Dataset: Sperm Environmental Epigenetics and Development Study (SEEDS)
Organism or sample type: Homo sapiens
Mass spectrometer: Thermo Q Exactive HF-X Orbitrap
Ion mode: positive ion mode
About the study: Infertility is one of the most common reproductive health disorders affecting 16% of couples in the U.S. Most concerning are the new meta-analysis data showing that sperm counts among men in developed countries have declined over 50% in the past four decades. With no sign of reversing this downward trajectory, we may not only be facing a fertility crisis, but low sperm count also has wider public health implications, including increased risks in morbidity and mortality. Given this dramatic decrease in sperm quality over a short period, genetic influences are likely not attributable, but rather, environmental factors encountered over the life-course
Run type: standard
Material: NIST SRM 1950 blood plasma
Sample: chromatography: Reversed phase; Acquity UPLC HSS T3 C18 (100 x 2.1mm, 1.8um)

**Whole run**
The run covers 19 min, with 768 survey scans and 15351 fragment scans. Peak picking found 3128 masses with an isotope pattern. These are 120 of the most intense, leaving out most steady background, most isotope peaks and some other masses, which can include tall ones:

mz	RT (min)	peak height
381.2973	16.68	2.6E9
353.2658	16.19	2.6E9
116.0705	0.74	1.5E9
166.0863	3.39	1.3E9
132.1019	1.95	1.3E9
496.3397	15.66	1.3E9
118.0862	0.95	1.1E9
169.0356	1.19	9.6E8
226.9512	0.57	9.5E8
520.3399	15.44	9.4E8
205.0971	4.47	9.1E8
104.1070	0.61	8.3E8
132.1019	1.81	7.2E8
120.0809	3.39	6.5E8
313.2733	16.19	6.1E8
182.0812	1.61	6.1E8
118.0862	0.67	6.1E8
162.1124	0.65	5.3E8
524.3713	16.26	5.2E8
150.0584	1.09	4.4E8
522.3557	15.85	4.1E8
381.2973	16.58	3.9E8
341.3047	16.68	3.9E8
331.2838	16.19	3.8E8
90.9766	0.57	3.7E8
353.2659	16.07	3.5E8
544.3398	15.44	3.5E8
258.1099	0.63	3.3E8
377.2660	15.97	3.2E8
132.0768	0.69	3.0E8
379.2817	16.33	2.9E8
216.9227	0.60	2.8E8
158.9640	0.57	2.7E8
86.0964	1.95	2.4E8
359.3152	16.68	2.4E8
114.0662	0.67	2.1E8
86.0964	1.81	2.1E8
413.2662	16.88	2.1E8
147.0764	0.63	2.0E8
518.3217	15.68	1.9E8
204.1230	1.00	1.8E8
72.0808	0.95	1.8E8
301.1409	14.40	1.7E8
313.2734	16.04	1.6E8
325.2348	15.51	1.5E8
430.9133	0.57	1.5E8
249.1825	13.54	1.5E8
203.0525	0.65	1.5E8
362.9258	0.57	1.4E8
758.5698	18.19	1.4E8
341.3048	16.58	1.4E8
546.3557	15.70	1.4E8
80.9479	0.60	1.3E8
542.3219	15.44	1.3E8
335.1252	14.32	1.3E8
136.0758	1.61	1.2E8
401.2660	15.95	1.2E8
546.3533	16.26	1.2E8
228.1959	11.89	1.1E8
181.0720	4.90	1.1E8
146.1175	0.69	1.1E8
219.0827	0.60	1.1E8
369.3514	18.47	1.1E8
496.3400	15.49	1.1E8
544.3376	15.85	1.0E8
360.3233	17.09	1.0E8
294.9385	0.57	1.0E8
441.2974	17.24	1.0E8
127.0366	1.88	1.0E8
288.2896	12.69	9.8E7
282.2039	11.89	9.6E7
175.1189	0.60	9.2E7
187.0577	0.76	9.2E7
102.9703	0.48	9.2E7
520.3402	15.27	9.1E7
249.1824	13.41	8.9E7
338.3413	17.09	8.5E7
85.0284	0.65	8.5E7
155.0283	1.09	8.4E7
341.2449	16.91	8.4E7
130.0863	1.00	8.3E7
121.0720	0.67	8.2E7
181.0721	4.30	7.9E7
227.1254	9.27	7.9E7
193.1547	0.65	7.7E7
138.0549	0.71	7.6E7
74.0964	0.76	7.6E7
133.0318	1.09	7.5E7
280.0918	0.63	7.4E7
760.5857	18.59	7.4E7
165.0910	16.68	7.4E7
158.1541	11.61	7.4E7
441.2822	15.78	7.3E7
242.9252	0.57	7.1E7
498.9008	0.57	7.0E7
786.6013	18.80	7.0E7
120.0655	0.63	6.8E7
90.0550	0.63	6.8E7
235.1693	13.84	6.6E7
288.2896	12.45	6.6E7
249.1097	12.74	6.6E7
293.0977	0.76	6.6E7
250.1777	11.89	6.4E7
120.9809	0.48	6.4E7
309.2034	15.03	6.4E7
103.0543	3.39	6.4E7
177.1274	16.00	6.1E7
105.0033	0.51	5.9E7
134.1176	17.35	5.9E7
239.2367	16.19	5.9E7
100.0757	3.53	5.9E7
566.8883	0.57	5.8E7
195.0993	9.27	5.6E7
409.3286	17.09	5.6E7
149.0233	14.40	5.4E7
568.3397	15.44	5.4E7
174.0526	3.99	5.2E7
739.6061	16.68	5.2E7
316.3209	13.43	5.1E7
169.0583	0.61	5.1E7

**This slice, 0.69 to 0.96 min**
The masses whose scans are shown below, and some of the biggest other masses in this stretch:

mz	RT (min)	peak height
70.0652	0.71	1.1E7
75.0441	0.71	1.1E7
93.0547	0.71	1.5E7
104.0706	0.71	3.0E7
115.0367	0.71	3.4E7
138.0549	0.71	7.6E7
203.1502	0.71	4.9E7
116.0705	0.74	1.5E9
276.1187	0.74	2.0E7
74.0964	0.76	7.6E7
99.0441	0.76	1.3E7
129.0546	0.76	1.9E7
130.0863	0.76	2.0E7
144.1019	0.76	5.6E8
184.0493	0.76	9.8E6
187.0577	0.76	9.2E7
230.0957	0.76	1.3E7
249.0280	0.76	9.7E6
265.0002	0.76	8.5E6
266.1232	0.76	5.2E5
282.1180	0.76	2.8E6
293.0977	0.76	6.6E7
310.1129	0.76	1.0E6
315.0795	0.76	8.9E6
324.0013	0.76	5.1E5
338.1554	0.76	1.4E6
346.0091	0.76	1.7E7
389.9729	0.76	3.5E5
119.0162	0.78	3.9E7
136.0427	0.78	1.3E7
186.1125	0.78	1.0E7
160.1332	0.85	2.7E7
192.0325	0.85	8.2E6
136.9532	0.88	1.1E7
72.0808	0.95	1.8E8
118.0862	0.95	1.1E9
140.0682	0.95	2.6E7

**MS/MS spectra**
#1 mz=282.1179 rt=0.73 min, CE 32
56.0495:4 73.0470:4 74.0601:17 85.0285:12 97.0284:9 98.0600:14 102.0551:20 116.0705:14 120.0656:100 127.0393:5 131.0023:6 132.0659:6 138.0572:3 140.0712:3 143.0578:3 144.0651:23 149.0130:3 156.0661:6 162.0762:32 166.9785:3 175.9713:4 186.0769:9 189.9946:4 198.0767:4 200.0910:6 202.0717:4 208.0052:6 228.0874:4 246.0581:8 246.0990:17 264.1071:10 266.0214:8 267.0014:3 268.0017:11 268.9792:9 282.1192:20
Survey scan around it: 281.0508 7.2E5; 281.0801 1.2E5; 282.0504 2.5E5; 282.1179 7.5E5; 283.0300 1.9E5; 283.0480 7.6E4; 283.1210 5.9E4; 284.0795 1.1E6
Likely formula C10H19NO8 ([M+H]+, ion C10H20NO8+).
Possible structures for C10H19NO8 [M+H]+ (probability): CC(O)C(NC1OC(CO)C(O)C(O)C1O)C(=O)O: 0.40; CC(O)C(NC1(CO)OC(CO)C(O)C1O)C(=O)O: 0.04; O-(alpha-mannosyl)-threonine, CC(OC1OC(CO)C(O)C(O)C1O)C(N)C(=O)O: 0.04; something else: 0.52
Annotated peaks: 282.1192 = C10H20NO8+ (precursor); 264.1071 = C10H18NO7+ (H2O lost); 200.0910 = C9H14NO4+; 198.0767 = C9H12NO4+; 186.0769 = C8H12NO4+; 162.0762 = C6H12NO4+ (C4H8O4 lost); 156.0661 = C7H10NO3+; 144.0651 = C6H10NO3+ (C4H10O5 lost); 132.0659 = C5H10NO3+ (C5H10O5 lost); 127.0393 = C6H7O3+; 120.0656 = C4H10NO3+ (C6H10O5 lost); 116.0705 = C5H10NO2+ (C5H10O6 lost); 102.0551 = C4H8NO2+ (C6H12O6 lost); 98.0600 = C5H8NO+ (C5H12O7 lost); 97.0284 = C5H5O2+; 85.0285 = C4H5O2+ (C6H15NO6 lost); 74.0601 = C3H8NO+

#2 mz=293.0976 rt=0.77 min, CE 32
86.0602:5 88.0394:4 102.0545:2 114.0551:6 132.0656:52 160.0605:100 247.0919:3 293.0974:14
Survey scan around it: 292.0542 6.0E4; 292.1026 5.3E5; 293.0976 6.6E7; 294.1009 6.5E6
C10H16N2O8, seen as [M+H]+. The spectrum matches EDTA, C(CN(CC(=O)O)CC(=O)O)N(CC(=O)O)CC(=O)O (MSI level 2).
Annotated peaks: 293.0974 = C10H17N2O8+ (precursor); 247.0919 = C9H15N2O6+ (CH2O2 lost); 160.0605 = C6H10NO4+ from *CCN(CC(=O)O)CC(=O)O; 132.0656 = C5H10NO3+ (C5H7NO5 lost); 114.0551 = C5H8NO2+ (C5H9NO6 lost); 102.0545 = C4H8NO2+ (C6H9NO6 lost); 88.0394 = C3H6NO2+; 86.0602 = C4H8NO+

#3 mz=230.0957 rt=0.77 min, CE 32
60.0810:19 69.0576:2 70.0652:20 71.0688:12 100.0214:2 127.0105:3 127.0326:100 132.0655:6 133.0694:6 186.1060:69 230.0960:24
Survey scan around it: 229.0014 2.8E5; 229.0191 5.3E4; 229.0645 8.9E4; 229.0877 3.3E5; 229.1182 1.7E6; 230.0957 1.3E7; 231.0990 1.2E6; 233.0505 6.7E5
Composition C9H16N3O2S+; not identified further.
Annotated peaks: 230.0960 = C9H16N3O2S+ (precursor); 186.1060 = C8H16N3S+ (CO2 lost); 127.0326 = C5H7N2S+ (C4H9NO2 lost); 70.0652 = C4H8N+ (C5H8N2O2S lost); 60.0810 = C3H10N+ (C6H6N2O2S lost)

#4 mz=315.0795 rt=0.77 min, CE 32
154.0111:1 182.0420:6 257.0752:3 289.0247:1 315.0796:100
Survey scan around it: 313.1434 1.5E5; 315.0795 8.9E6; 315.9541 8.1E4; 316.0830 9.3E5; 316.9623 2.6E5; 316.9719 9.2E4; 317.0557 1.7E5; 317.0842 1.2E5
Appears at about the same time as scan 2, and the two masses fit one molecule, C10H16N2O8, as [M+H]+ there and [M+Na]+ here. C10H16N2O8, seen as [M+Na]+; assigned to EDTA, O=C(O)CN(CCN(CC(=O)O)CC(=O)O)CC(=O)O.
Possible structures for C10H16N2O8 [M+Na]+ (probability): EDTA, O=C(O)CN(CCN(CC(=O)O)CC(=O)O)CC(=O)O: 0.96; something else: 0.04
Annotated peaks: 315.0796 = C10H16N2NaO8+ (precursor); 257.0752 = C8H14N2NaO6+ (C2H2O2 lost); 182.0420 = C6H9NNaO4+ (C4H7NO4 lost); 154.0111 = C4H5NNaO4+ (C6H11NO4 lost)

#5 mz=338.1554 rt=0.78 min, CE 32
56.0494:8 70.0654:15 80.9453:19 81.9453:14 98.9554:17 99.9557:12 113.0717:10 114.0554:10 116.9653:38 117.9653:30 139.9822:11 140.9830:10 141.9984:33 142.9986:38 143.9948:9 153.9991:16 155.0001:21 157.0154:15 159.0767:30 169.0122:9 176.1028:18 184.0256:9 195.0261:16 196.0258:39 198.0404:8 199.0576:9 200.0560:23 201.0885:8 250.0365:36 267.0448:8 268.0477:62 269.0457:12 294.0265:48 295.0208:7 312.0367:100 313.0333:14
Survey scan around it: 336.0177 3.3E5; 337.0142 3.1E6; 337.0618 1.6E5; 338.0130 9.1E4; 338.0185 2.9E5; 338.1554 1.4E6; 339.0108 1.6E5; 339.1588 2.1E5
Neutral losses: C6H10O5 to 176.1028. Low-mass fragments fit 159.0767 C6H11N2O3+, 114.0554 C5H8NO2+, 70.0654 C4H8N+, 56.0494 C3H6N+. Commonly read as 70.0654 (proline immonium), though other structures fit. Formula: undetermined. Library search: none.

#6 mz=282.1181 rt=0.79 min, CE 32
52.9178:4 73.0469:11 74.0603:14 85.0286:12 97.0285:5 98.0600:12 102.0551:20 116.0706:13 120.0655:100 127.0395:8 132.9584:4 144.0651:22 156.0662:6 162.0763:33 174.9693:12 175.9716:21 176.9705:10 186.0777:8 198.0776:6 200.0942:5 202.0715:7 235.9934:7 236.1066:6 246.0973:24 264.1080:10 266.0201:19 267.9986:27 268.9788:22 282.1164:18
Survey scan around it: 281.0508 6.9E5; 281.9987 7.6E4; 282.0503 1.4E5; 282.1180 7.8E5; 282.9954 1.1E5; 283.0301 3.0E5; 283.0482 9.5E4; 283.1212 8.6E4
Likely formula C10H19NO8 ([M+H]+, ion C10H20NO8+).
Possible structures for C10H19NO8 [M+H]+ (probability): CC(O)C(NC1OC(CO)C(O)C(O)C1O)C(=O)O: 0.40; CC(O)C(NC1(CO)OC(CO)C(O)C1O)C(=O)O: 0.04; O-(alpha-mannosyl)-threonine, CC(OC1OC(CO)C(O)C(O)C1O)C(N)C(=O)O: 0.04; something else: 0.52
Annotated peaks: 282.1164 = C10H20NO8+ (precursor); 264.1080 = C10H18NO7+ (H2O lost); 246.0973 = C10H16NO6+ (2 H2O lost); 202.0715 = C8H12NO5+; 162.0763 = C6H12NO4+ (C4H8O4 lost); 156.0662 = C7H10NO3+; 144.0651 = C6H10NO3+ (C4H10O5 lost); 127.0395 = C6H7O3+; 120.0655 = C4H10NO3+ (C6H10O5 lost); 116.0706 = C5H10NO2+ (C5H10O6 lost); 102.0551 = C4H8NO2+ (C6H12O6 lost); 98.0600 = C5H8NO+ (C5H12O7 lost); 97.0285 = C5H5O2+; 85.0286 = C4H5O2+ (C6H15NO6 lost); 74.0603 = C3H8NO+

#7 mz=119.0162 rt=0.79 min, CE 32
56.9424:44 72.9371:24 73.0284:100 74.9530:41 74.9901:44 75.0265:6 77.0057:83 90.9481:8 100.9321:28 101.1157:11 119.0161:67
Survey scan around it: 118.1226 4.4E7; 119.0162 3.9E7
Composition C4H7O2S+; not identified further. Another ion of the same compound would help confirm this.
Annotated peaks: 119.0161 = C4H7O2S+ (precursor); 77.0057 = C2H5OS+ (C2H2O lost); 75.0265 = C3H7S+ (CO2 lost); 74.9901 = C2H3OS+ (C2H4O lost); 73.0284 = C3H5O2+ (CH2S lost)

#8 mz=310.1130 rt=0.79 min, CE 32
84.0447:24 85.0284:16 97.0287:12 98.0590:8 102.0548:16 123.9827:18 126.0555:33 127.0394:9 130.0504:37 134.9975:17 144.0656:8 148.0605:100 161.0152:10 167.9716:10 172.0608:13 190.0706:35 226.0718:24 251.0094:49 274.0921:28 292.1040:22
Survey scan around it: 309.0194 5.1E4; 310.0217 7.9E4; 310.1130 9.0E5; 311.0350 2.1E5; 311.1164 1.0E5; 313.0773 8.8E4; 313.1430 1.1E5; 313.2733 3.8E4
Likely formula C11H19NO9 ([M+H]+, ion C11H20NO9+).
Possible structures for C11H19NO9 [M+H]+ (probability): O=CC(NC(CCC(=O)O)C(=O)O)C(O)C(O)C(O)CO: 0.18; O=C(O)CCC(NC1OC(CO)C(O)C(O)C1O)C(=O)O: 0.10; NC(CCC(=O)OC1OC(CO)C(O)C(O)C1O)C(=O)O: 0.08; O=C(O)CCC(NC1(CO)OC(CO)C(O)C1O)C(=O)O: 0.04; something else: 0.60
Annotated peaks: 274.0921 = C11H16NO7+ (2 H2O lost); 226.0718 = C10H12NO5+; 190.0706 = C7H12NO5+ (C4H8O4 lost); 172.0608 = C7H10NO4+ (C4H10O5 lost); 148.0605 = C5H10NO4+ (C6H10O5 lost); 144.0656 = C6H10NO3+ (C5H10O6 lost); 130.0504 = C5H8NO3+ (C6H12O6 lost); 127.0394 = C6H7O3+ (C5H13NO6 lost); 126.0555 = C6H8NO2+ (C5H12O7 lost); 102.0548 = C4H8NO2+; 97.0287 = C5H5O2+; 85.0284 = C4H5O2+; 84.0447 = C4H6NO+

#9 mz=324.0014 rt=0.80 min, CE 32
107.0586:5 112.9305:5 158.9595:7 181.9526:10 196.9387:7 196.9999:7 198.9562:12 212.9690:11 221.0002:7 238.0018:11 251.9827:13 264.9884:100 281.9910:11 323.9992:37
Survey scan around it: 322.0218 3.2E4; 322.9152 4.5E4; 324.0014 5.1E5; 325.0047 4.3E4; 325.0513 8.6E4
Neutral losses: C2H2O to 281.9910, C3H2O3 to 238.0018. Ranked ion formulas (unconfirmed): C7H13NNaO8P2+ 0.08. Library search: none.

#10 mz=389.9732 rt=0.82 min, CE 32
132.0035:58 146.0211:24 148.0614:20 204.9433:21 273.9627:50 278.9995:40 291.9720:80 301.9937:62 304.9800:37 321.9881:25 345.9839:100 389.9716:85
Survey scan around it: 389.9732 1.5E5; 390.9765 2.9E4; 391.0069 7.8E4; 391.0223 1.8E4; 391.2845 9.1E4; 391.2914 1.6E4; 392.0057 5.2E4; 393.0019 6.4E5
Neutral losses: CO2 to 345.9839. Low-mass fragments fit 148.0614 C6H6N5+. Formula: undetermined. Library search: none.

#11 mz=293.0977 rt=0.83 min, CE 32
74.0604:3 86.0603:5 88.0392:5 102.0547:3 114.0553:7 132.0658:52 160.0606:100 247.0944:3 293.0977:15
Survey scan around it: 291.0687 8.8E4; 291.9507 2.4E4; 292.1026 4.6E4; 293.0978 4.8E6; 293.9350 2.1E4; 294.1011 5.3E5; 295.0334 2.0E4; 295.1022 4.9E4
Putatively EDTA (C10H16N2O8, [M+H]+): C(C(=O)O)N(CCN(CC(=O)O)CC(=O)O)CC(=O)O.
Annotated peaks: 293.0977 = C10H17N2O8+ (precursor); 160.0606 = C6H10NO4+ from *CCN(CC(=O)O)CC(=O)O; 132.0658 = C5H10NO3+ (C5H7NO5 lost); 114.0553 = C5H8NO2+ (C5H9NO6 lost); 102.0547 = C4H8NO2+ (C6H9NO6 lost); 88.0392 = C3H6NO2+; 86.0603 = C4H8NO+; 74.0604 = C3H8NO+

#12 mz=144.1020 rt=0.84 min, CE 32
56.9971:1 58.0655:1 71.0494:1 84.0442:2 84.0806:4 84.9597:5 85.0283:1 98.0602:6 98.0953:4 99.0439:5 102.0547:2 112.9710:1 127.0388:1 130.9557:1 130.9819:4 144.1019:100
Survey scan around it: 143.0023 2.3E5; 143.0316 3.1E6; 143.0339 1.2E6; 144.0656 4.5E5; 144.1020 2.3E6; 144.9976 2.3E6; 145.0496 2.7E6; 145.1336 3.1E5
Composition C7H14NO2+; not identified further.
Annotated peaks: 144.1019 = C7H14NO2+ (precursor); 102.0547 = C4H8NO2+ (C3H6 lost); 99.0439 = C5H7O2+ (C2H7N lost); 98.0602 = C5H8NO+ (C2H6O lost); 85.0283 = C4H5O2+ (C3H9N lost); 84.0806 = C5H10N+ (C2H4O2 lost); 84.0442 = C4H6NO+ (C3H8O lost); 71.0494 = C4H7O+ (C3H7NO lost); 58.0655 = C3H8N+ (C4H6O2 lost); 56.9971 = C2HO2+ (C5H13N lost)

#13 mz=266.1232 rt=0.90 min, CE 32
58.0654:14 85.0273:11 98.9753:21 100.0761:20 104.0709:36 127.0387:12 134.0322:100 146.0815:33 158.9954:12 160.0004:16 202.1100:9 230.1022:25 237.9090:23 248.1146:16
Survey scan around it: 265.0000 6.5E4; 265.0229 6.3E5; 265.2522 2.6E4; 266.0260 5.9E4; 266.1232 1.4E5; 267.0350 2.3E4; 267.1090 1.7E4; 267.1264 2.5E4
Ion formula probably C10H20NO7+. Another ion of the same compound would help confirm this.

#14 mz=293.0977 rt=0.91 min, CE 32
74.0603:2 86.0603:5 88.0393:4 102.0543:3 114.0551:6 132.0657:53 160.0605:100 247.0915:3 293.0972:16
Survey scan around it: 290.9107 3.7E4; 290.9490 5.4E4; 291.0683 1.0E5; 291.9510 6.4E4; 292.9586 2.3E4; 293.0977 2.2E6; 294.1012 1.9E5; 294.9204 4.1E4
C10H16N2O8, seen as [M+H]+. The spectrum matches EDTA, O=C(O)CN(CCN(CC(=O)O)CC(=O)O)CC(=O)O (MSI level 2).
Annotated peaks: 293.0972 = C10H17N2O8+ (precursor); 160.0605 = C6H10NO4+ from *CCN(CC(=O)O)CC(=O)O; 132.0657 = C5H10NO3+ (C5H7NO5 lost); 114.0551 = C5H8NO2+ (C5H9NO6 lost); 102.0543 = C4H8NO2+ (C6H9NO6 lost); 88.0393 = C3H6NO2+; 86.0603 = C4H8NO+; 74.0603 = C3H8NO+

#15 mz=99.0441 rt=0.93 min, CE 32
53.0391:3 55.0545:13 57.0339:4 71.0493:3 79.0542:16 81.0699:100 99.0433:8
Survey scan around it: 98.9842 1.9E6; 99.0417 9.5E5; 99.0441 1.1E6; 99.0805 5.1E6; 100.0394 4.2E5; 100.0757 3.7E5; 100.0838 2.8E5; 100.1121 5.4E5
Likely formula C5H6O2 ([M+H]+, ion C5H7O2+). The spectrum may be mixed.

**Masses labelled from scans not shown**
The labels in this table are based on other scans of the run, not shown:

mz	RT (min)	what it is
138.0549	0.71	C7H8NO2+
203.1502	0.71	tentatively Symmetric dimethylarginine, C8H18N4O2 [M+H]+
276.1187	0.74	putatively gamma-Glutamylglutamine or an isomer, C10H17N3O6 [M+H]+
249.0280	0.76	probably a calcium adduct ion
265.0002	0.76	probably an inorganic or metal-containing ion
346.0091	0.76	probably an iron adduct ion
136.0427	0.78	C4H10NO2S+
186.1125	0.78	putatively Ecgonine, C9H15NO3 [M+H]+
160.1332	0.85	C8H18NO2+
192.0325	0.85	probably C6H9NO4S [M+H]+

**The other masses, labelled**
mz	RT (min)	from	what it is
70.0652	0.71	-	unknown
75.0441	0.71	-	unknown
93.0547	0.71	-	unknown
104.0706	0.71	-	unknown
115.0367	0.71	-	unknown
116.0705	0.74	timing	probably [M+NH4]+ of the molecule that gives 99.0441 (C5H6O2)
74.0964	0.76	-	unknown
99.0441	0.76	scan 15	probably C5H6O2 [M+H]+ (the spectrum may be mixed)
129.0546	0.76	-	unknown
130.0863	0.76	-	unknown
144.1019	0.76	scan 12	C7H14NO2+
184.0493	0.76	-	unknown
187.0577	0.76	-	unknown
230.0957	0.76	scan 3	C9H16N3O2S+
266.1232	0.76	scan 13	tentatively C10H20NO7+
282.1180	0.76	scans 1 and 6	probably C10H19NO8 [M+H]+
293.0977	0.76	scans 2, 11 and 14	putatively EDTA, C10H16N2O8 [M+H]+, usually a lab contaminant
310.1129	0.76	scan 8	probably C11H19NO9 [M+H]+
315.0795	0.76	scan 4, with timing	probably [M+Na]+ of the molecule that gives 293.0977 (putatively EDTA), usually a lab contaminant
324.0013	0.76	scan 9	unknown
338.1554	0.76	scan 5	unknown
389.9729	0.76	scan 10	unknown
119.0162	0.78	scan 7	probably C4H7O2S+
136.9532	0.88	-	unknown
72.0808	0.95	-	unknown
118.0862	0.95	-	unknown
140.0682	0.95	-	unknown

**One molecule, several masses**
- At 0.76 min, 2 masses probably come from one molecule, putatively EDTA (C10H16N2O8), usually a lab contaminant: 293.0977 [M+H]+ and 315.0795 [M+Na]+.
- At 0.76 min, 2 masses probably come from one molecule, C5H6O2: 99.0441 [M+H]+ and 116.0705 [M+NH4]+.